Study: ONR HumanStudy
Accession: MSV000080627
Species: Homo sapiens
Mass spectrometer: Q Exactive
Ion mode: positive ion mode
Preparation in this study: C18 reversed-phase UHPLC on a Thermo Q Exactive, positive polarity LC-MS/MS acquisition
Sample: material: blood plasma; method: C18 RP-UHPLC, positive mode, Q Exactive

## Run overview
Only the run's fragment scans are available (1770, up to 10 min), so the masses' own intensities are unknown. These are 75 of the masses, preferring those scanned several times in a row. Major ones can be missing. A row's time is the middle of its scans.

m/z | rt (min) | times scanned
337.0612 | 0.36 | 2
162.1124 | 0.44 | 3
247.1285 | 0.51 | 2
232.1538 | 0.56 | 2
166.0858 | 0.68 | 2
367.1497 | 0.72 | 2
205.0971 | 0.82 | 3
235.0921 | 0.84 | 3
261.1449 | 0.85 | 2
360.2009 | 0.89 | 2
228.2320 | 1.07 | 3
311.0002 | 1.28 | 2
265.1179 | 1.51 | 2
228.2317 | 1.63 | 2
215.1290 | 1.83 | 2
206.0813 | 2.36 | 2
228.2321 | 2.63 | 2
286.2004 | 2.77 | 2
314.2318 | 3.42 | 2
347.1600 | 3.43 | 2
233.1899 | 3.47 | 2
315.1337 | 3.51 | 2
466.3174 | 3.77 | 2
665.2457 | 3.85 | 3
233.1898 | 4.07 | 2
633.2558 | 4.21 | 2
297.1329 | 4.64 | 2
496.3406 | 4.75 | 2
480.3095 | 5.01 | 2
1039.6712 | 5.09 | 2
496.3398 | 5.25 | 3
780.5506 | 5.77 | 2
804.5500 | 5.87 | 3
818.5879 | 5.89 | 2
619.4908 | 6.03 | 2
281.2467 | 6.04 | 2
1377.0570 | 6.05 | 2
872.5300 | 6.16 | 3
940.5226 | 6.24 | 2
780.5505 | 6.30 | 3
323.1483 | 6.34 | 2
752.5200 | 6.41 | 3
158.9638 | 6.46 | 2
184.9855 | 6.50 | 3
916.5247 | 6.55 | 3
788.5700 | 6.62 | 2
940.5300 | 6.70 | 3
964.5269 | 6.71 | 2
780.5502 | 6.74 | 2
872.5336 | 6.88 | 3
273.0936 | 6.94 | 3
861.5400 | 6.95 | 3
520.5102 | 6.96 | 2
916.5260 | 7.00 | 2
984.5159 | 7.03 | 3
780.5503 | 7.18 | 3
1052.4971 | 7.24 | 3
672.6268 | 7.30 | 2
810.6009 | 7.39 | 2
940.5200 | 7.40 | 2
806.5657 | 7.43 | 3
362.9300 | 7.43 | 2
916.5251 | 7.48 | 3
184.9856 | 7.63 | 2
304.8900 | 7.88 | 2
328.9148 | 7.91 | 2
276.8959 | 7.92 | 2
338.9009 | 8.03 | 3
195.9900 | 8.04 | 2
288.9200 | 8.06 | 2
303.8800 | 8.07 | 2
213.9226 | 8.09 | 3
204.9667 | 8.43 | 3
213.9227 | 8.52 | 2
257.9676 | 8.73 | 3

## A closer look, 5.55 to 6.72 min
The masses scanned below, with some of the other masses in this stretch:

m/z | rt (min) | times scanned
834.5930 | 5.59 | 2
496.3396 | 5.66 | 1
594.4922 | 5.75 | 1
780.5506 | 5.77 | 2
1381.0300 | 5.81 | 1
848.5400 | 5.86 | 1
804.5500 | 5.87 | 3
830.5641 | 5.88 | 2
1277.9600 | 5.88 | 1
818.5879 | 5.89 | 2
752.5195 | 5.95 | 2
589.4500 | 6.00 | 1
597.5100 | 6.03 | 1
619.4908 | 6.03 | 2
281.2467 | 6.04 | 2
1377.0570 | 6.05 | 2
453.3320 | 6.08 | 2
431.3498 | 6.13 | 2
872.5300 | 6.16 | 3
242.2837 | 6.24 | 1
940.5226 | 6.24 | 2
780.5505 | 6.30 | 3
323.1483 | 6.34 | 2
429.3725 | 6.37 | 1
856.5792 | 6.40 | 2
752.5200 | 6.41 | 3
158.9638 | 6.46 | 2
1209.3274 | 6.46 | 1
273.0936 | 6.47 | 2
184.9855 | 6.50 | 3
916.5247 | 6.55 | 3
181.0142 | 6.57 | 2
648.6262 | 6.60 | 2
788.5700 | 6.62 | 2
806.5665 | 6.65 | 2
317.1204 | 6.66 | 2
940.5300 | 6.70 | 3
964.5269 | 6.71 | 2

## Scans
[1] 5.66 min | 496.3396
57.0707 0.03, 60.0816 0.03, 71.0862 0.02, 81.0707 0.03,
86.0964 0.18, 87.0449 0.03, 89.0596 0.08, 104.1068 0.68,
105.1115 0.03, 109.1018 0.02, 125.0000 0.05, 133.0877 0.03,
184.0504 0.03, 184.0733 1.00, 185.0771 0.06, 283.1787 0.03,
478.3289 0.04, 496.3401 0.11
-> Level 3: LPC 16:0 | C24H50NO7P | [M+H]+.
Assigned peaks:
496.3401 precursor
478.3289 C24H49NO6P+ (H2O lost)
184.0733 C5H15NO4P+
125.0000 C2H6O4P+
104.1068 C5H14NO+
86.0964 C5H12N+

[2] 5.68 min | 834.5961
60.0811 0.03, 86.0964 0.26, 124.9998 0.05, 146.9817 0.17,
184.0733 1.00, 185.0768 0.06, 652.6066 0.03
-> Lipid PC 40:6 (C48H84NO8P, [M+H]+); chains and positions are not fixed. Estimated probability 0.98.
Assigned peaks:
184.0733 C5H15NO4P+
124.9998 C2H6O4P+
86.0964 C5H12N+

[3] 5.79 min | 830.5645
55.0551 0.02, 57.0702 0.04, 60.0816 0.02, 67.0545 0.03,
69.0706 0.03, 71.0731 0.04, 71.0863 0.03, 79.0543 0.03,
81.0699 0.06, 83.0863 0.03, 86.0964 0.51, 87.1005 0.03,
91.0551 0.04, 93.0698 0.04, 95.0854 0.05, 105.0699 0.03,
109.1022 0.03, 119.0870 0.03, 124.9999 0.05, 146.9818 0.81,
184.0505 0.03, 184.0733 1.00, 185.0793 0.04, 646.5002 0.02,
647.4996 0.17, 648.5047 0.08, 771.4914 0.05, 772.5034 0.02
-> Ion formula C46H82NNaO8P+; adduct and structure open. Estimated probability 0.92. Likely class: Glycerophospholipids.
Assigned peaks:
771.4914 C43H73NaO8P+ (C3H9N lost)
146.9818 C2H5NaO4P+
95.0854 C7H11+
91.0551 C7H7+
86.0964 C5H12N+
81.0699 C6H9+

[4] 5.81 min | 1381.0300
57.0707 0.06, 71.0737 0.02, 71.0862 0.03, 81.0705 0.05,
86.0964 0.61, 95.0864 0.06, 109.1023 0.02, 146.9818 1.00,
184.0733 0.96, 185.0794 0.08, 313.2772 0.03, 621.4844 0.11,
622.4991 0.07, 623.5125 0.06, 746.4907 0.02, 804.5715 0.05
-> Small ions: 95.0864 C7H11+, 86.0964 C5H12N+, 81.0705 C6H9+, 57.0707 C4H9+. No formula scored well. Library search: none.

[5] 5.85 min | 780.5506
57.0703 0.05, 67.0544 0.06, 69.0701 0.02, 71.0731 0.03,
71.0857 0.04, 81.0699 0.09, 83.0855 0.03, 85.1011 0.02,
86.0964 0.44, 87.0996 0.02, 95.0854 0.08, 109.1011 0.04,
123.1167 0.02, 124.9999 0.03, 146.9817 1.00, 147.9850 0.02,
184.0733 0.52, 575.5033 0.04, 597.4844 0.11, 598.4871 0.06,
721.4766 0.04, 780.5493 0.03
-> Ion C42H80NNaO8P+, likely [M+Na]+ of C42H80NO8P; structure open. Estimated probability 0.95. Likely class: Glycerophospholipids.
Assigned peaks:
780.5493 precursor
146.9817 C2H5NaO4P+
109.1011 C8H13+
95.0854 C7H11+
86.0964 C5H12N+
81.0699 C6H9+
71.0857 C5H11+
67.0544 C5H7+
57.0703 C4H9+

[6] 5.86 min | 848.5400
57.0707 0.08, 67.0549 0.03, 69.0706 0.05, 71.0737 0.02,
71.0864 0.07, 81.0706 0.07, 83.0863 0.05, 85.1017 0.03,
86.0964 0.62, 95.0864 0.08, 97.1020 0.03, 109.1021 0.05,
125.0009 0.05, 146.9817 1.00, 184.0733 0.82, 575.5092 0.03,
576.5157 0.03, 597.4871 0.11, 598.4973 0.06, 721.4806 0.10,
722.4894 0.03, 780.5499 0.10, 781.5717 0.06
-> Ion formula C45H80NNaO10P+; adduct and structure open. Another ion of the same compound would help confirm this. Estimated probability 0.92.
Assigned peaks:
146.9817 C2H5NaO4P+
125.0009 C2H6O4P+
109.1021 C8H13+
95.0864 C7H11+
86.0964 C5H12N+
83.0863 C6H11+
81.0706 C6H9+
71.0864 C5H11+
69.0706 C5H9+
57.0707 C4H9+

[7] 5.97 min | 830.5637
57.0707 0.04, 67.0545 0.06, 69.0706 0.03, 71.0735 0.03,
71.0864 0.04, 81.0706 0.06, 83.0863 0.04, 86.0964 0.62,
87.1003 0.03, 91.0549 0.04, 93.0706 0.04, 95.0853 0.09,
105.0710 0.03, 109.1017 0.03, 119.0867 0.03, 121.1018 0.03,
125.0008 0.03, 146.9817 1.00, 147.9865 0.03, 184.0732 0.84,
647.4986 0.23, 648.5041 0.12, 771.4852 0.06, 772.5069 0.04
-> Ion C46H82NNaO8P+, likely [M+Na]+ of C46H82NO8P; structure open. Estimated probability 0.92. Likely class: Glycerophospholipids.
Assigned peaks:
146.9817 C2H5NaO4P+
95.0853 C7H11+
93.0706 C7H9+
86.0964 C5H12N+
81.0706 C6H9+
67.0545 C5H7+

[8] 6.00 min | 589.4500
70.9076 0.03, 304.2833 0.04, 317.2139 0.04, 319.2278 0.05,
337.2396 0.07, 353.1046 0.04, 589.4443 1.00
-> Tentative composition C36H61O6+. This scan alone may not settle the call.

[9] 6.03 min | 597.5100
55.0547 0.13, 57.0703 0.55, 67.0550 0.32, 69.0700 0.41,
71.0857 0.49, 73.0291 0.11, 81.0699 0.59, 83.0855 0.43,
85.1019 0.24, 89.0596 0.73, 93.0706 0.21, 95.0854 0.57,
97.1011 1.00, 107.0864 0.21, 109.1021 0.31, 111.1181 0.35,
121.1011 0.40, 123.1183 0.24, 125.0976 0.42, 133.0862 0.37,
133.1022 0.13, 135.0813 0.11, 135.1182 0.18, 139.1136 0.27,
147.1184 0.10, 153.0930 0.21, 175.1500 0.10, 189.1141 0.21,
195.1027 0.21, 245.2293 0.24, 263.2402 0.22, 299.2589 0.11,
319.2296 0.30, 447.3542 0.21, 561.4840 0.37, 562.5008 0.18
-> Ion formula C36H69O6+; adduct and structure open. This scan alone may not settle the call. Estimated probability 0.95.
Assigned peaks:
561.4840 C36H65O4+ (2 H2O lost)
299.2589 C18H35O3+
195.1027 C11H15O3+
135.0813 C9H11O+
133.1022 C10H13+
121.1011 C9H13+
109.1021 C8H13+
107.0864 C8H11+
97.1011 C7H13+
95.0854 C7H11+
93.0706 C7H9+
85.1019 C6H13+
83.0855 C6H11+
81.0699 C6H9+
73.0291 C3H5O2+
71.0857 C5H11+
69.0700 C5H9+
67.0550 C5H7+
57.0703 C4H9+
55.0547 C4H7+

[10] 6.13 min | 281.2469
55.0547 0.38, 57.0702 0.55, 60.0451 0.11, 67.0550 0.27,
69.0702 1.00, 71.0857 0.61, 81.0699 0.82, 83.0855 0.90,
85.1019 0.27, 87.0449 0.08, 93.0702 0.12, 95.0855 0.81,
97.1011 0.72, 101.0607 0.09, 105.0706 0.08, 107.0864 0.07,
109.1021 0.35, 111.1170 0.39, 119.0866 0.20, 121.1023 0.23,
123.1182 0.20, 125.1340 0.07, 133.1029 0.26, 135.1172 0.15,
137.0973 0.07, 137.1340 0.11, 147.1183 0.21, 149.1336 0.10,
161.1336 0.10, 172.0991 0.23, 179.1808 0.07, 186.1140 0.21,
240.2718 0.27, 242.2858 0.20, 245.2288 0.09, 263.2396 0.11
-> Ion formula C18H33O2+; adduct and structure open. Estimated probability 1.00. Likely class: Fatty Acyls.
Assigned peaks:
135.1172 C10H15+ (C8H18O2 lost)
111.1170 C8H15+ (C10H18O2 lost)
109.1021 C8H13+ (C10H20O2 lost)
107.0864 C8H11+ (C10H22O2 lost)
105.0706 C8H9+
101.0607 C5H9O2+ (C13H24 lost)
97.1011 C7H13+ (C11H20O2 lost)
95.0855 C7H11+ (C11H22O2 lost)
93.0702 C7H9+ (C11H24O2 lost)
87.0449 C4H7O2+ (C14H26 lost)
85.1019 C6H13+ (C12H20O2 lost)
83.0855 C6H11+ (C12H22O2 lost)
81.0699 C6H9+
71.0857 C5H11+
69.0702 C5H9+
67.0550 C5H7+
57.0702 C4H9+
55.0547 C4H7+

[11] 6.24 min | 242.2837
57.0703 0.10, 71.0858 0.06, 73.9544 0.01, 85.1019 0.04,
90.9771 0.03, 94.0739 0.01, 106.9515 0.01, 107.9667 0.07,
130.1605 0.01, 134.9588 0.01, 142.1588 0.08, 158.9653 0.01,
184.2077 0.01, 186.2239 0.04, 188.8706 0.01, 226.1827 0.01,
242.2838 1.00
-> Ion formula C16H36N+; adduct and structure open. Estimated probability 0.99. Likely class: Organonitrogen compounds.
Assigned peaks:
242.2838 precursor
142.1588 C9H20N+ (C7H16 lost)
85.1019 C6H13+ (C10H23N lost)
71.0858 C5H11+ (C11H25N lost)
57.0703 C4H9+ (C12H27N lost)

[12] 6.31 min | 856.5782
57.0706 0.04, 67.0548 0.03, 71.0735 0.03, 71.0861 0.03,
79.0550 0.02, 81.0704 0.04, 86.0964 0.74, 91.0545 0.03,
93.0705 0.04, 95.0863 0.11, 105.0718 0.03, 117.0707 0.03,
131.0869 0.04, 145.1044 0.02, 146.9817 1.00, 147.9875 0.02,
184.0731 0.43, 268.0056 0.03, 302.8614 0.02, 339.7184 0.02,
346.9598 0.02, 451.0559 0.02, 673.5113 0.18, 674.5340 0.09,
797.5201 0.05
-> Lipid PC 40:6 (C48H84NO8P, [M+Na]+); chains and positions are not fixed. Estimated probability 0.91.
Assigned peaks:
146.9817 C2H5NaO4P+
95.0863 C7H11+
93.0705 C7H9+
86.0964 C5H12N+

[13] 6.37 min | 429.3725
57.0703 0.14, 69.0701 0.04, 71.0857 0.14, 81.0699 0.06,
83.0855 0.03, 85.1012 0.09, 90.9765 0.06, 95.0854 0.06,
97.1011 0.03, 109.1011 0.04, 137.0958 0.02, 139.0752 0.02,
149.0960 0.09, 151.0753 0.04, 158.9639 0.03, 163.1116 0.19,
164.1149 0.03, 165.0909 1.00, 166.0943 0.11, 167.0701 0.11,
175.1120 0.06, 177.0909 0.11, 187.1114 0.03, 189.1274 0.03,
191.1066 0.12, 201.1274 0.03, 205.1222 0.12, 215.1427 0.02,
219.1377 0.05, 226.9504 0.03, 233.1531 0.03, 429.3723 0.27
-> Ion formula C29H49O2+; adduct and structure open. Estimated probability 0.99. Likely class: Prenol lipids.
Chance of each structure:
Cc1c(C)c2c(c(C)c1O)C=CC(C)(CCCC(C)CCCC(C)CCCC(C)C)O2 as [M+H]+ 0.12
Tocopherylquinone, CC1=C(C)C(=O)C(CCC(C)(O)CCCC(C)CCCC(C)CCCC(C)C)=C(C)C1=O as [M+H-H2O]+ 0.09
Cc1c(C)c2c(c(C)c1O)CCC(C)(CCCC(C)CCCC(C)CCCC(C)(C)O)O2 as [M+H-H2O]+ 0.04
13-hydroxy-alpha-tocopherol, Cc1c(C)c2c(c(C)c1O)CCC(C)(CCCC(C)CCCC(C)CCCC(C)CO)O2 as [M+H-H2O]+ 0.03
other 0.72
Assigned peaks:
429.3723 precursor
219.1377 C14H19O2+
205.1222 C13H17O2+
191.1066 C12H15O2+
177.0909 C11H13O2+
175.1120 C12H15O+
165.0909 C10H13O2+
163.1116 C11H15O+
149.0960 C10H13O+
95.0854 C7H11+
85.1012 C6H13+
81.0699 C6H9+
71.0857 C5H11+
57.0703 C4H9+

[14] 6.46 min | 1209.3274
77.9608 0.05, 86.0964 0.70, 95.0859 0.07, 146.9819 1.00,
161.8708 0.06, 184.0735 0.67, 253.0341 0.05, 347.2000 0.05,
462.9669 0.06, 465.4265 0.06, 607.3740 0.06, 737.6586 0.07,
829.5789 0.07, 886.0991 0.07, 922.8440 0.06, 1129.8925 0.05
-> Small ions: 95.0859 C7H11+, 86.0964 C5H12N+. No formula scored well. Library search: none.

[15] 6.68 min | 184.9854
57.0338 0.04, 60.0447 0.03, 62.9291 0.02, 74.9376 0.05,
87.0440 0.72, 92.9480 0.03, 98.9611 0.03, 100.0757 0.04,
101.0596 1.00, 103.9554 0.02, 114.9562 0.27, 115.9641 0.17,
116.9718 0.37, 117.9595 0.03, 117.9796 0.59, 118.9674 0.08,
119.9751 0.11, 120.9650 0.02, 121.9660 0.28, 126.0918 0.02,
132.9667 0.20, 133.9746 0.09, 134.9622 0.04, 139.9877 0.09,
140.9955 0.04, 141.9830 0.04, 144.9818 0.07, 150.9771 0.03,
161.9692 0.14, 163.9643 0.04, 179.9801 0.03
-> Likely inorganic or metal-containing ion. Estimated probability 0.80.

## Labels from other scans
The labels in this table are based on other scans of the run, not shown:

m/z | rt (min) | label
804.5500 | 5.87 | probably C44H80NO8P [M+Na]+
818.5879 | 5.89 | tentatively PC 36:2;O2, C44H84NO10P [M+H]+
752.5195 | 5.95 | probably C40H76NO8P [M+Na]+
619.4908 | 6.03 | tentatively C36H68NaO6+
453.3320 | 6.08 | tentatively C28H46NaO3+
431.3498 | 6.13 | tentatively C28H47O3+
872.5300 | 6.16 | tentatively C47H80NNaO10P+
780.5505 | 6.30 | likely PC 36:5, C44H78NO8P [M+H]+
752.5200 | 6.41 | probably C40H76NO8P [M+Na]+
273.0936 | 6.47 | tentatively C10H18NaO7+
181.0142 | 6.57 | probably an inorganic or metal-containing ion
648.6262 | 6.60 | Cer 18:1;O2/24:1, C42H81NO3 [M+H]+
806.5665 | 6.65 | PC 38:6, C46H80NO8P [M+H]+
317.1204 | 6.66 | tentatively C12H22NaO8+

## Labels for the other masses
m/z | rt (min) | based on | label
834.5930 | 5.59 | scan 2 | PC 40:6, C48H84NO8P [M+H]+
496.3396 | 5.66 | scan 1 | LPC 16:0, C24H50NO7P [M+H]+
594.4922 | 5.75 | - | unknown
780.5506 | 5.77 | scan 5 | probably C42H80NO8P [M+Na]+
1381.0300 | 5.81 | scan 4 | unknown
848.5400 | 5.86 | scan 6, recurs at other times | probably C45H80NNaO10P+ (perhaps background, or a peak's tail)
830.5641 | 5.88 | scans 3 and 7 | probably C46H82NO8P [M+Na]+
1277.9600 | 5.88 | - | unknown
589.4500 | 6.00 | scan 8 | tentatively C36H61O6+
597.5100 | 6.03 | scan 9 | probably C36H69O6+
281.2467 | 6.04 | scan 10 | C18H33O2+
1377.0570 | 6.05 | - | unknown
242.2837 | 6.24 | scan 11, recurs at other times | C16H36N+ (perhaps background, or a peak's tail)
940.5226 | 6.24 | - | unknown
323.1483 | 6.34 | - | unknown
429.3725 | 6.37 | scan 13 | C29H49O2+
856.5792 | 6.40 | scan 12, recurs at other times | PC 40:6, C48H84NO8P [M+Na]+ (perhaps background, or a peak's tail)
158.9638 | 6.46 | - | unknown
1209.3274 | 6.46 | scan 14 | unknown
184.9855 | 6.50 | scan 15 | probably an inorganic or metal-containing ion
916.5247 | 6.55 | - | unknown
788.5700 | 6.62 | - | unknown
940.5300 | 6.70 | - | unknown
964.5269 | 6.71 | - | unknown